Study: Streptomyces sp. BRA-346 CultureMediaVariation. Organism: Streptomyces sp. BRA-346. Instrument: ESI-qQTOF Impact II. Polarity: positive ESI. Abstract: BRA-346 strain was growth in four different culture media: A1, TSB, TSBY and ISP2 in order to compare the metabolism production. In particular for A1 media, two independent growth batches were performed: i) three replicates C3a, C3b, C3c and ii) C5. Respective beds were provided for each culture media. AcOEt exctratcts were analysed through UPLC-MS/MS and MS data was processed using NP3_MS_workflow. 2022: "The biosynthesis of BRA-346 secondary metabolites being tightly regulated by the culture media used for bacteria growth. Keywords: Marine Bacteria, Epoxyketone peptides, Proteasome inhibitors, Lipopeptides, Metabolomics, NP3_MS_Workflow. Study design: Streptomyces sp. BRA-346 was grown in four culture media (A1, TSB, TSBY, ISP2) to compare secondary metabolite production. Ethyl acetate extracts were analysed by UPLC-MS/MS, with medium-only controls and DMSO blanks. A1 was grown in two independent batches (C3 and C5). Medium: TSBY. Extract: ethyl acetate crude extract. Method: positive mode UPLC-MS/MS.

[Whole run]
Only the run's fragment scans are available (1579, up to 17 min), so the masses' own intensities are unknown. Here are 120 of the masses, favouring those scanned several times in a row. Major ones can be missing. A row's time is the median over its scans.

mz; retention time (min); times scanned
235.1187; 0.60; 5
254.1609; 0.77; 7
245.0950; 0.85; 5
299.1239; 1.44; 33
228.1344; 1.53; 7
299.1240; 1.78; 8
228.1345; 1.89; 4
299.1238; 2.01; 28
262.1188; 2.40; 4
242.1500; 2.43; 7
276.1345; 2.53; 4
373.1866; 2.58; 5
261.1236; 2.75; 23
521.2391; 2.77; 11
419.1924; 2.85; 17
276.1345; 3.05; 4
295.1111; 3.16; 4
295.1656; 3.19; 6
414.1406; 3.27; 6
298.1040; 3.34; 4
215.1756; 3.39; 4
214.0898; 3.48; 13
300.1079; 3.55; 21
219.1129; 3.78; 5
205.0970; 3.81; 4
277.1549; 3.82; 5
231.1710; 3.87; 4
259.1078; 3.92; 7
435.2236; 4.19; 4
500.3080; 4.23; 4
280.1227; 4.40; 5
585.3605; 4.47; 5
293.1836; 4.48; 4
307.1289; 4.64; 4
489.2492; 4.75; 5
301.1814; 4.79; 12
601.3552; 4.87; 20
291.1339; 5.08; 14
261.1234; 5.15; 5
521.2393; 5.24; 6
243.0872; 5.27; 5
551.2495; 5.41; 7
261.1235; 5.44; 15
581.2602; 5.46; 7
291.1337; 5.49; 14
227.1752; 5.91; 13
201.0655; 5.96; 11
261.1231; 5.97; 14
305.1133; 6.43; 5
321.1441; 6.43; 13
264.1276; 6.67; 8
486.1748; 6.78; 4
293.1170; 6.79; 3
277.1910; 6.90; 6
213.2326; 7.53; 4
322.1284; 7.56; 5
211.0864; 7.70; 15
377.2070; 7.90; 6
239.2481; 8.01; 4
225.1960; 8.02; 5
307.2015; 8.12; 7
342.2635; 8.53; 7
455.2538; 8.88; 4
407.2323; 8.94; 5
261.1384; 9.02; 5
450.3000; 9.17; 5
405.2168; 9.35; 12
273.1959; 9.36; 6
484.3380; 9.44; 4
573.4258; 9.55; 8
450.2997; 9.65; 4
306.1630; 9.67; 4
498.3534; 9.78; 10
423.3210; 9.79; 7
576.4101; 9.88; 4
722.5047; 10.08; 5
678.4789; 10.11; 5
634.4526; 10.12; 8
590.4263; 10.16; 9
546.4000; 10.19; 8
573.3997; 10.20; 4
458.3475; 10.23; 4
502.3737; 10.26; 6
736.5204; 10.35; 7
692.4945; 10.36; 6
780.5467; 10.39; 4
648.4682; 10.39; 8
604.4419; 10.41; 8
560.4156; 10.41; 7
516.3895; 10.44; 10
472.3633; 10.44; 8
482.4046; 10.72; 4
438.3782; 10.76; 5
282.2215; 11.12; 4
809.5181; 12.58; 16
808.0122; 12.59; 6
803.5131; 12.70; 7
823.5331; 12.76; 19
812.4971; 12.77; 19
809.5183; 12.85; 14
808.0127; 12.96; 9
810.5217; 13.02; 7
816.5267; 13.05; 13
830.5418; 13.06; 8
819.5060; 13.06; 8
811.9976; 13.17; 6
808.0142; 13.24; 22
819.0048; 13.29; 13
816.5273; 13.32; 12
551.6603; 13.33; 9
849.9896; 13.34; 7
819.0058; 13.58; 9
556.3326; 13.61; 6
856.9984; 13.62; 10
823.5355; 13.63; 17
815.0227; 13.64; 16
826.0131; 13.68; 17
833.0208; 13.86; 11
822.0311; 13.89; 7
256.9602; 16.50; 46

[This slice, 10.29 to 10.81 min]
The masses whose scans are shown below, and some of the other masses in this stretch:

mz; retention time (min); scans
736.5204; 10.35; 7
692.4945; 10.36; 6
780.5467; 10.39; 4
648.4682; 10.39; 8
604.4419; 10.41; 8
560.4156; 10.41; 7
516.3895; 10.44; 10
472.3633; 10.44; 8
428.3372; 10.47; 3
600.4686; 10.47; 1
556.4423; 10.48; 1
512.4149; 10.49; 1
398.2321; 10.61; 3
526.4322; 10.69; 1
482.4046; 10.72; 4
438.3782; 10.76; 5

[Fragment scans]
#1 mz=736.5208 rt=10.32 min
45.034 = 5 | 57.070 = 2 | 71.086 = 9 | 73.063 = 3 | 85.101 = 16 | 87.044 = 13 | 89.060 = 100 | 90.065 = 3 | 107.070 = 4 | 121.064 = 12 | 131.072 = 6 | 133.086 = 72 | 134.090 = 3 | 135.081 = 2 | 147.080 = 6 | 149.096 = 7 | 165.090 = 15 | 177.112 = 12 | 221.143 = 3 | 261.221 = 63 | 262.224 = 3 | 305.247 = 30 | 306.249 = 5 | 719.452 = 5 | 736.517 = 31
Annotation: Ion C38H74NO12+, likely [M+NH4]+ of C38H70O12; structure open. Estimated probability 0.82. Class: Phenol ethers.
Possible structures for C38H70O12 [M+NH4]+ (probability):
CCCCCCCCCCc1ccc(OCCOCCOCCOCCOCCOCCOCCOCCOCCOCCOCCO)cc1 (in silico) 12%
none of these 88%
Peak formulas, by exact mass:
45.034 = C2H5O+
71.086 = C5H11+
85.101 = C6H13+
87.044 = C4H7O2+
89.060 = C4H9O2+
121.064 = C8H9O+
133.086 = C6H13O3+
147.080 = C10H11O+
149.096 = C10H13O+
177.112 = C8H17O4+
261.221 = C18H29O+
305.247 = C20H33O2+
736.517 = C38H74NO12+ precursor

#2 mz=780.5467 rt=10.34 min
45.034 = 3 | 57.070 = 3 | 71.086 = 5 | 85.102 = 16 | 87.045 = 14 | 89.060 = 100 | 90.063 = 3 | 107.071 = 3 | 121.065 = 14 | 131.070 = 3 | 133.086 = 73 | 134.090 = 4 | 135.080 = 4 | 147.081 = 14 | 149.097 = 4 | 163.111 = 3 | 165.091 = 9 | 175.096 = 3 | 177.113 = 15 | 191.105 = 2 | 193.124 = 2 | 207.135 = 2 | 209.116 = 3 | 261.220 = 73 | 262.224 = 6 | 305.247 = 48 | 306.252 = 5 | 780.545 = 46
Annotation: Ion C40H78NO13+, likely [M+NH4]+ of C40H74O13; structure open. Estimated probability 0.92.
Possible structures for C40H74O13 [M+NH4]+ (probability):
CCCCCCCCCCc1ccc(OCCOCCOCCOCCOCCOCCOCCOCCOCCOCCOCCOCCO)cc1 (in silico) 13%
none of these 87%
Peak formulas, by exact mass:
71.086 = C5H11+
85.102 = C6H13+
87.045 = C4H7O2+
89.060 = C4H9O2+
121.065 = C8H9O+
133.086 = C6H13O3+
147.081 = C10H11O+
165.091 = C10H13O2+
177.113 = C8H17O4+
261.220 = C18H29O+
305.247 = C20H33O2+
780.545 = C40H78NO13+ precursor

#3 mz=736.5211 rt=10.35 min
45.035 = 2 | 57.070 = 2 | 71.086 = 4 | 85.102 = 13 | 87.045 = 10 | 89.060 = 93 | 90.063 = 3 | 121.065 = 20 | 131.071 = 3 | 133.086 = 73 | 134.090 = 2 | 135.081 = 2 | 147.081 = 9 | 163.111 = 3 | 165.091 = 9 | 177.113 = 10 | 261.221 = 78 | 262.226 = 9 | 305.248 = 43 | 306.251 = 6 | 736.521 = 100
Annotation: Ion C38H74NO12+, likely [M+NH4]+ of C38H70O12; structure open. Estimated probability 0.82. Class: Phenol ethers.
Possible structures for C38H70O12 [M+NH4]+ (probability):
CCCCCCCCCCc1ccc(OCCOCCOCCOCCOCCOCCOCCOCCOCCOCCOCCO)cc1 (in silico) 12%
none of these 88%
Peak formulas, by exact mass:
71.086 = C5H11+
85.102 = C6H13+
87.045 = C4H7O2+
89.060 = C4H9O2+
121.065 = C8H9O+
133.086 = C6H13O3+
147.081 = C10H11O+
165.091 = C10H13O2+
177.113 = C8H17O4+
261.221 = C18H29O+
305.248 = C20H33O2+
736.521 = C38H74NO12+ precursor

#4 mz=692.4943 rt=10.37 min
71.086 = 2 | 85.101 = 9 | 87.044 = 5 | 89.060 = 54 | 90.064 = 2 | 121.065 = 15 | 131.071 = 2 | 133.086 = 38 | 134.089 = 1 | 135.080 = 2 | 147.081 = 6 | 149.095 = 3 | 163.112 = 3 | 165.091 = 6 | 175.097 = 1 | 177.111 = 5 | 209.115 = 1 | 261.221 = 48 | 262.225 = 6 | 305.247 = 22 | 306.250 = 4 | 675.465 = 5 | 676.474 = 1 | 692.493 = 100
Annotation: Ion C36H70NO11+, likely [M+NH4]+ of C36H66O11; structure open. Estimated probability 0.98.
Possible structures for C36H66O11 [M+NH4]+ (probability):
CCCCCCCCCCc1ccc(OCCOCCOCCOCCOCCOCCOCCOCCOCCOCCO)cc1 (in silico) 11%
CCCCCCCCCCc1ccccc1OCCOCCOCCOCCOCCOCCOCCOCCOCCOCCO 3%
none of these 86%
Peak formulas, by exact mass:
71.086 = C5H11+
85.101 = C6H13+
87.044 = C4H7O2+
89.060 = C4H9O2+
121.065 = C8H9O+
133.086 = C6H13O3+
135.080 = C9H11O+
147.081 = C10H11O+
149.095 = C10H13O+
163.112 = C11H15O+
165.091 = C10H13O2+
177.111 = C8H17O4+
261.221 = C18H29O+
305.247 = C20H33O2+
675.465 = C36H67O11+ (loss of NH3)
692.493 = C36H70NO11+ precursor

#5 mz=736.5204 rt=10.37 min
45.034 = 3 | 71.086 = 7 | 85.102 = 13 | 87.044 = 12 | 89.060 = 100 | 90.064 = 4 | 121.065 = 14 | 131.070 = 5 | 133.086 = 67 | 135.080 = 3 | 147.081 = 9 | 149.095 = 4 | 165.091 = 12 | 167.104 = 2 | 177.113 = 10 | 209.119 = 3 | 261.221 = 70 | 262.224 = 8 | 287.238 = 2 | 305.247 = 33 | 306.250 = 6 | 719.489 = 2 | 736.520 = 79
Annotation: Ion C38H74NO12+, likely [M+NH4]+ of C38H70O12; structure open. Estimated probability 0.82. Class: Phenol ethers.
Possible structures for C38H70O12 [M+NH4]+ (probability):
CCCCCCCCCCc1ccc(OCCOCCOCCOCCOCCOCCOCCOCCOCCOCCOCCO)cc1 (in silico) 12%
none of these 88%
Peak formulas, by exact mass:
71.086 = C5H11+
85.102 = C6H13+
87.044 = C4H7O2+
89.060 = C4H9O2+
121.065 = C8H9O+
131.070 = C6H11O3+
133.086 = C6H13O3+
147.081 = C10H11O+
149.095 = C10H13O+
165.091 = C10H13O2+
177.113 = C8H17O4+
261.221 = C18H29O+
305.247 = C20H33O2+
736.520 = C38H74NO12+ precursor

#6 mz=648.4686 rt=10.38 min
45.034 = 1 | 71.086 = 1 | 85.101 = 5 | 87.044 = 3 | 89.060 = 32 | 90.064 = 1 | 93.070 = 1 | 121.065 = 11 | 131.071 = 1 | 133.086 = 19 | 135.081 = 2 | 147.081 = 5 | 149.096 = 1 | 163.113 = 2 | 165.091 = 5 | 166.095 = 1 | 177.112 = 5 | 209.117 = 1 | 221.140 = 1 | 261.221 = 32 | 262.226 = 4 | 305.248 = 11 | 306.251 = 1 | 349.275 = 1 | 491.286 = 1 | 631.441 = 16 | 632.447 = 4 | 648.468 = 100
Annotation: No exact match. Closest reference: Nonoxynol-9, CCCCCCCCCc1ccc(OCCOCCOCCOCCOCCOCCOCCOCCOCCO)cc1 ([M+NH4]+ 634.4525), shifted by +14.0157 (+CH2). Likely C34H62O10, observed as [M+NH4]+. Most simply one more CH2 (methylated form or homolog), position undetermined. The scaffold is a hypothesis.
Peak formulas, by exact mass:
71.086 = C5H11+
85.101 = C6H13+
87.044 = C4H7O2+
93.070 = C7H9+
121.065 = C8H9O+
131.071 = C6H11O3+
135.081 = C9H11O+
147.081 = C10H11O+
149.096 = C10H13O+
163.113 = C11H15O+
165.091 = C10H13O2+
209.117 = C12H17O3+
261.221 = C18H29O+
305.248 = C20H33O2+
349.275 = C22H37O3+
491.286 = C24H43O10+ (loss of C10H23N)
631.441 = C34H63O10+ (loss of NH3)
648.468 = C34H66NO10+ precursor

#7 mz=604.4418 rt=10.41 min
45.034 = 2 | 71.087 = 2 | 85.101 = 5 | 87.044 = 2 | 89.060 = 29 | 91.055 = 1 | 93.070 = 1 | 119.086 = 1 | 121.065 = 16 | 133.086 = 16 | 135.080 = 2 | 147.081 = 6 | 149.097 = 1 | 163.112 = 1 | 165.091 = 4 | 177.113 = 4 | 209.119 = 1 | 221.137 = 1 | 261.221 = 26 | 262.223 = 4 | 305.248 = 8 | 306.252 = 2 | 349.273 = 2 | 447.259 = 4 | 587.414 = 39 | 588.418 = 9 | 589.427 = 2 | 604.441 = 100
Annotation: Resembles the [M+NH4]+ spectrum of Nonoxynol-9 (CCCCCCCCCc1ccc(OCCOCCOCCOCCOCCOCCOCCOCCOCCO)cc1, m/z 634.4525); the precursor differs by -CH2O. Ion C32H62NO9+, neutral C32H58O9. Treat the relationship as a lead only.
Peak formulas, by exact mass:
85.101 = C6H13+
87.044 = C4H7O2+
91.055 = C7H7+
93.070 = C7H9+
119.086 = C9H11+
121.065 = C8H9O+
135.080 = C9H11O+
147.081 = C10H11O+
149.097 = C10H13O+
163.112 = C11H15O+
165.091 = C10H13O2+
261.221 = C18H29O+
305.248 = C20H33O2+
587.414 = C32H59O9+ (loss of NH3)
604.441 = C32H62NO9+ precursor

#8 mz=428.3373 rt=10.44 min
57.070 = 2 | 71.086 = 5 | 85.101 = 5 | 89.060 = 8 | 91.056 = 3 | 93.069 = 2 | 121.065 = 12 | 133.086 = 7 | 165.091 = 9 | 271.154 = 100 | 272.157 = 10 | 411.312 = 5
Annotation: The ion is C24H46NO5+. Estimated probability 1.00.
Peak formulas, by exact mass:
71.086 = C5H11+
85.101 = C6H13+
121.065 = C8H9O+
165.091 = C10H13O2+
271.154 = C14H23O5+ (loss of C10H23N)
411.312 = C24H43O5+ (loss of NH3)

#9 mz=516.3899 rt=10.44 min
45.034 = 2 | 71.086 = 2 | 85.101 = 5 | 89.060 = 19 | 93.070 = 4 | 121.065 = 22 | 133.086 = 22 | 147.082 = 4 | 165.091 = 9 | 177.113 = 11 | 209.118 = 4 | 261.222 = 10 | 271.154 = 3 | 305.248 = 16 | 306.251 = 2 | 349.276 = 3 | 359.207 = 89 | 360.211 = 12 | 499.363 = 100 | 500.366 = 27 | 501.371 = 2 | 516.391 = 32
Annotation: Ion C28H54NO7+, likely [M+NH4]+ of C28H50O7; structure open. Estimated probability 0.93. Class: Benzene and substituted derivatives.
Possible structures for C28H50O7 [M+NH4]+ (probability):
CCCCCCCCCCc1ccc(OCCOCCOCCOCCOCCOCCO)cc1 8%
CCCCCCCC(C)(C)c1ccc(OCCOCCOCCOCCOCCOCCO)cc1 (in silico) 3%
none of these 89%
Peak formulas, by exact mass:
85.101 = C6H13+
121.065 = C8H9O+
165.091 = C10H13O2+
261.222 = C18H29O+
359.207 = C18H31O7+ (loss of C10H23N)
499.363 = C28H51O7+ (loss of NH3)
516.391 = C28H54NO7+ precursor

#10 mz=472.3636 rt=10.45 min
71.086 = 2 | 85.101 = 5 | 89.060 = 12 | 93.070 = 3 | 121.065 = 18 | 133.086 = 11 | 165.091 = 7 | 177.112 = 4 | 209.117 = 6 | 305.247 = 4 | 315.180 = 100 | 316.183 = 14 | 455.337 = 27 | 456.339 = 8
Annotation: Ion C26H50NO6+, likely [M+NH4]+ of C26H46O6; structure open. Estimated probability 0.96. Class: Benzene and substituted derivatives.
Peak formulas, by exact mass:
85.101 = C6H13+
121.065 = C8H9O+
165.091 = C10H13O2+
209.117 = C12H17O3+
315.180 = C16H27O6+ (loss of C10H23N)
455.337 = C26H47O6+ (loss of NH3)

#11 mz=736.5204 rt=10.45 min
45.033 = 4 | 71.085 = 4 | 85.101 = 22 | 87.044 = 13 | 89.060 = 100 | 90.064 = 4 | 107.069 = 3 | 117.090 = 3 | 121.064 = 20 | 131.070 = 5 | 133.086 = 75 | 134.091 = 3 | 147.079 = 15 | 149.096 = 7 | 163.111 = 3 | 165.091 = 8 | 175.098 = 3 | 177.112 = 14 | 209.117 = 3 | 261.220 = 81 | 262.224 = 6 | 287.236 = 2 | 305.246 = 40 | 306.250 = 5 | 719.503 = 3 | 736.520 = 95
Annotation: Ion C38H74NO12+, likely [M+NH4]+ of C38H70O12; structure open. Estimated probability 0.82. Class: Phenol ethers.
Possible structures for C38H70O12 [M+NH4]+ (probability):
CCCCCCCCCCc1ccc(OCCOCCOCCOCCOCCOCCOCCOCCOCCOCCOCCO)cc1 (in silico) 12%
none of these 88%
Peak formulas, by exact mass:
71.085 = C5H11+
85.101 = C6H13+
87.044 = C4H7O2+
89.060 = C4H9O2+
121.064 = C8H9O+
131.070 = C6H11O3+
133.086 = C6H13O3+
149.096 = C10H13O+
165.091 = C10H13O2+
177.112 = C8H17O4+
261.220 = C18H29O+
736.520 = C38H74NO12+ precursor

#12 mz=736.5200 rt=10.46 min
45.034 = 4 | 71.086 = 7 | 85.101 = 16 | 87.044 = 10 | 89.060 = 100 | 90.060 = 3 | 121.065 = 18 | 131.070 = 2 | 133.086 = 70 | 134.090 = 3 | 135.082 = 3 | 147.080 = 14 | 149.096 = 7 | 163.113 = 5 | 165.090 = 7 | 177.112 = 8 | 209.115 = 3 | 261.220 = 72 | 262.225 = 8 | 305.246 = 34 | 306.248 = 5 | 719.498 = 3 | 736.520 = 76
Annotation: Ion C38H74NO12+, likely [M+NH4]+ of C38H70O12; structure open. Estimated probability 0.82. Class: Phenol ethers.
Possible structures for C38H70O12 [M+NH4]+ (probability):
CCCCCCCCCCc1ccc(OCCOCCOCCOCCOCCOCCOCCOCCOCCOCCOCCO)cc1 (in silico) 12%
none of these 88%
Peak formulas, by exact mass:
45.034 = C2H5O+
71.086 = C5H11+
85.101 = C6H13+
87.044 = C4H7O2+
89.060 = C4H9O2+
121.065 = C8H9O+
133.086 = C6H13O3+
147.080 = C10H11O+
149.096 = C10H13O+
163.113 = C11H15O+
165.090 = C10H13O2+
177.112 = C8H17O4+
261.220 = C18H29O+
736.520 = C38H74NO12+ precursor

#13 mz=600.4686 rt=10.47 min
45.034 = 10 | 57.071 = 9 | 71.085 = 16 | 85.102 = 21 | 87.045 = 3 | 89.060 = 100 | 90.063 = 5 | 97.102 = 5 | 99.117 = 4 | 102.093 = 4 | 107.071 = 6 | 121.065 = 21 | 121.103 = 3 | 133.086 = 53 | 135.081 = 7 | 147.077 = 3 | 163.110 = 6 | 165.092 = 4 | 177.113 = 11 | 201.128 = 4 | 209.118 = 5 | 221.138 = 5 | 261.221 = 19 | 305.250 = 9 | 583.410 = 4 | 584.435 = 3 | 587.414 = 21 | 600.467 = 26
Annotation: Level 3: C30H62O10 | [M+NH4]+ | Polidocanol or isomer | CCCCCCCCCCCCOCCOCCOCCOCCOCCOCCOCCOCCOCCO The spectrum does not place double bonds or branches. Compound class: Organooxygen compounds.
Peak formulas, by exact mass:
45.034 = C2H5O+
57.071 = C4H9+
71.085 = C5H11+
85.102 = C6H13+
89.060 = C4H9O2+
97.102 = C7H13+
99.117 = C7H15+
107.071 = C4H11O3+
133.086 = C6H13O3+
177.113 = C8H17O4+
221.138 = C10H21O5+
600.467 = C30H66NO10+ precursor

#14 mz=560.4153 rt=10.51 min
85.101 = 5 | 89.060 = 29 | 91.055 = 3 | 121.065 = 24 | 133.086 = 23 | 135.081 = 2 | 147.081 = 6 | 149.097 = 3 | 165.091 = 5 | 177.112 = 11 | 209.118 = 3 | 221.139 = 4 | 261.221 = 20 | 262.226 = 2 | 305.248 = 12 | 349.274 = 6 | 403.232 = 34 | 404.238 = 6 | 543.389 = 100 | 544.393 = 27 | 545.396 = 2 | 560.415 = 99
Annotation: Ion C30H58NO8+, likely [M+NH4]+ of C30H54O8; structure open. Estimated probability 0.98.
Peak formulas, by exact mass:
85.101 = C6H13+
121.065 = C8H9O+
147.081 = C10H11O+
165.091 = C10H13O2+
261.221 = C18H29O+
305.248 = C20H33O2+
403.232 = C20H35O8+ (loss of C10H23N)
543.389 = C30H55O8+ (loss of NH3)
560.415 = C30H58NO8+ precursor

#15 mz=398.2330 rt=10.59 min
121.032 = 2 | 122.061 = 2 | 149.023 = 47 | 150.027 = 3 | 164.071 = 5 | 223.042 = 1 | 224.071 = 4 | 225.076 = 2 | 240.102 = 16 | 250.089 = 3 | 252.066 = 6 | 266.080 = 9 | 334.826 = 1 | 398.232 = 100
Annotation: [M+H]+ of C24H31NO4; probably Diethylamino hydroxybenzoyl hexyl benzoate, CCCCCCOC(=O)c1ccccc1C(=O)c1ccc(N(CC)CC)cc1O or a near isomer. Estimated probability 0.79.
Possible structures for C24H31NO4 [M+H]+ (probability):
Diethylamino hydroxybenzoyl hexyl benzoate, CCCCCCOC(=O)c1ccccc1C(=O)c1ccc(N(CC)CC)cc1O 44%
hexyl 2-[3-(diethylamino)-2-hydroxybenzoyl]benzoate, CCCCCCOC(=O)c1ccccc1C(=O)c1cccc(N(CC)CC)c1O 3%
none of these 53%
Peak formulas, by exact mass:
122.061 = C7H8NO+
149.023 = C8H5O3+
164.071 = C9H10NO2+
224.071 = C14H10NO2+ (loss of C10H22O2)
240.102 = C15H14NO2+ (loss of C9H18O2)
398.232 = C24H32NO4+ precursor

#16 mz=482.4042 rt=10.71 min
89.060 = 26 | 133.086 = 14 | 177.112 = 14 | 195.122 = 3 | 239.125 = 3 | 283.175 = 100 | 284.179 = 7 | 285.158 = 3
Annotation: Ion C25H56NO7+, likely [M+NH4]+ of C25H52O7; structure open. Estimated probability 0.85.
Possible structures for C25H52O7 [M+NH4]+ (probability):
CCCCCCCCCCCCCOCCOCCOCCOCCOCCOCCO 24%
CCCCCCCCCCCC(C)OCCOCCOCCOCCOCCOCCO (in silico) 8%
none of these 68%
Peak formulas, by exact mass:
283.175 = C12H27O7+ (loss of C13H29N)

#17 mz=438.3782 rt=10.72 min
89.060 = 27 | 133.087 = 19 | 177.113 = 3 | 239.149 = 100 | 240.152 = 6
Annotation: Ion C23H52NO6+, likely [M+NH4]+ of C23H48O6; structure open. Estimated probability 0.92. Class: Organooxygen compounds.
Possible structures for C23H48O6 [M+NH4]+ (probability):
2-[2-[2-[2-(2-tridecoxyethoxy)ethoxy]ethoxy]ethoxy]ethanol, CCCCCCCCCCCCCOCCOCCOCCOCCOCCO 15%
CCCCCCCCCCCC(C)OCCOCCOCCOCCOCCO (in silico) 5%
none of these 80%
Peak formulas, by exact mass:
239.149 = C10H23O6+ (loss of C13H29N)

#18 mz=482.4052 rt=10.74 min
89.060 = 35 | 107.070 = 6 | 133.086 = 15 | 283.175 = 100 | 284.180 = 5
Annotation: Ion C25H56NO7+, likely [M+NH4]+ of C25H52O7; structure open. Estimated probability 0.87. Class: Organooxygen compounds. A better scan would help confirm this.
Possible structures for C25H52O7 [M+NH4]+ (probability):
CCCCCCCCCCCCCOCCOCCOCCOCCOCCOCCO 25%
CCCCCCCCCCCC(C)OCCOCCOCCOCCOCCOCCO (in silico) 5%
none of these 70%
Peak formulas, by exact mass:
107.070 = C4H11O3+
283.175 = C12H27O7+ (loss of C13H29N)

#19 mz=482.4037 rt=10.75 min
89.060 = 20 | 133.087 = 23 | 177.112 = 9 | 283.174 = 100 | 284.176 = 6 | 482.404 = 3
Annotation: Ion C25H56NO7+, likely [M+NH4]+ of C25H52O7; structure open. Estimated probability 0.86. Class: Organooxygen compounds. A better scan would help confirm this.
Possible structures for C25H52O7 [M+NH4]+ (probability):
CCCCCCCCCCCCCOCCOCCOCCOCCOCCOCCO 25%
CCCCCCCCCCCC(C)OCCOCCOCCOCCOCCOCCO (in silico) 5%
none of these 70%
Peak formulas, by exact mass:
283.174 = C12H27O7+ (loss of C13H29N)
482.404 = C25H56NO7+ precursor

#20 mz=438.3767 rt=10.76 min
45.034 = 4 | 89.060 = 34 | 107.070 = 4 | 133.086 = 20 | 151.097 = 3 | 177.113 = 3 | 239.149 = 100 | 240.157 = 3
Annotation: Ion C23H52NO6+, likely [M+NH4]+ of C23H48O6; structure open. Estimated probability 0.88. Class: Organooxygen compounds.
Possible structures for C23H48O6 [M+NH4]+ (probability):
2-[2-[2-[2-(2-tridecoxyethoxy)ethoxy]ethoxy]ethoxy]ethanol, CCCCCCCCCCCCCOCCOCCOCCOCCOCCO 13%
CCCCCCCCCCCC(C)OCCOCCOCCOCCOCCO (in silico) 8%
CCCCCCCC(CCCCC)OCCOCCOCCOCCOCCO 3%
none of these 76%
Peak formulas, by exact mass:
239.149 = C10H23O6+ (loss of C13H29N)

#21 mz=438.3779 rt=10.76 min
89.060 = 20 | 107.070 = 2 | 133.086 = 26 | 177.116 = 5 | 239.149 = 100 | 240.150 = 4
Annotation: Ion C23H52NO6+, likely [M+NH4]+ of C23H48O6; structure open. Estimated probability 0.88. Class: Organooxygen compounds.
Possible structures for C23H48O6 [M+NH4]+ (probability):
2-[2-[2-[2-(2-tridecoxyethoxy)ethoxy]ethoxy]ethoxy]ethanol, CCCCCCCCCCCCCOCCOCCOCCOCCOCCO 13%
CCCCCCCCCCCC(C)OCCOCCOCCOCCOCCO (in silico) 8%
CCCCCCCC(CCCCC)OCCOCCOCCOCCOCCO 3%
none of these 76%
Peak formulas, by exact mass:
239.149 = C10H23O6+ (loss of C13H29N)

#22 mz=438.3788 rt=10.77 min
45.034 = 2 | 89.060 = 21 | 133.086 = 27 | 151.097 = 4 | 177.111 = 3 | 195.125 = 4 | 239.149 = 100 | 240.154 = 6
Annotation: Ion C23H52NO6+, likely [M+NH4]+ of C23H48O6; structure open. Estimated probability 0.88. Class: Organooxygen compounds.
Possible structures for C23H48O6 [M+NH4]+ (probability):
2-[2-[2-[2-(2-tridecoxyethoxy)ethoxy]ethoxy]ethoxy]ethanol, CCCCCCCCCCCCCOCCOCCOCCOCCOCCO 13%
CCCCCCCCCCCC(C)OCCOCCOCCOCCOCCO (in silico) 8%
CCCCCCCC(CCCCC)OCCOCCOCCOCCOCCO 3%
none of these 76%
Peak formulas, by exact mass:
239.149 = C10H23O6+ (loss of C13H29N)

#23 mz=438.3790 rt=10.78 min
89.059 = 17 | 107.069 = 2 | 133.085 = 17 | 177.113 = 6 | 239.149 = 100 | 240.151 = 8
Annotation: Ion C23H52NO6+, likely [M+NH4]+ of C23H48O6; structure open. Estimated probability 0.87. Class: Organooxygen compounds.
Possible structures for C23H48O6 [M+NH4]+ (probability):
2-[2-[2-[2-(2-tridecoxyethoxy)ethoxy]ethoxy]ethoxy]ethanol, CCCCCCCCCCCCCOCCOCCOCCOCCOCCO 13%
CCCCCCCCCCCC(C)OCCOCCOCCOCCOCCO (in silico) 8%
CCCCCCCC(CCCCC)OCCOCCOCCOCCOCCO 3%
none of these 76%
Peak formulas, by exact mass:
239.149 = C10H23O6+ (loss of C13H29N)

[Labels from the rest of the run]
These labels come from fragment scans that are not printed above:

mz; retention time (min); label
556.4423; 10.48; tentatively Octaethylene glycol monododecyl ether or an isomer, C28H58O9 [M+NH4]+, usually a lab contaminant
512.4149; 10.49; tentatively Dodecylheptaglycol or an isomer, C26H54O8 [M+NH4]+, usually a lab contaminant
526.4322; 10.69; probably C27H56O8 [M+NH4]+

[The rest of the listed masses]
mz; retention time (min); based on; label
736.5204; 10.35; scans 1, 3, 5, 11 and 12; probably C38H70O12 [M+NH4]+, in a PEG-type series, so probably a contaminant
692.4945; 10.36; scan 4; probably C36H66O11 [M+NH4]+, in a PEG-type series, so probably a contaminant
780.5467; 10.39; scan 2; probably C40H74O13 [M+NH4]+, in a PEG-type series, so probably a contaminant
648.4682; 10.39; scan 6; probably C34H62O10 [M+NH4]+, in a PEG-type series, so probably a contaminant
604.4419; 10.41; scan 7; probably C32H58O9 [M+NH4]+, in a PEG-type series, so probably a contaminant
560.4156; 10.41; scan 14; probably C30H54O8 [M+NH4]+, in a PEG-type series, so probably a contaminant
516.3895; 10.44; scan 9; probably C28H50O7 [M+NH4]+, in a PEG-type series, so probably a contaminant
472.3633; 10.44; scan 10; probably C26H46O6 [M+NH4]+, in a PEG-type series, so probably a contaminant
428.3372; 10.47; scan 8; C24H46NO5+, in a PEG-type series, so probably a contaminant
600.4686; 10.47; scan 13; tentatively Polidocanol or an isomer, C30H62O10 [M+NH4]+, usually a lab contaminant
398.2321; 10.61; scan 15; likely Diethylamino hydroxybenzoyl hexyl benzoate or an isomer, C24H31NO4 [M+H]+
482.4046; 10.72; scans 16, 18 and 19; probably C25H52O7 [M+NH4]+
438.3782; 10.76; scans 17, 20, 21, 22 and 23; probably C23H48O6 [M+NH4]+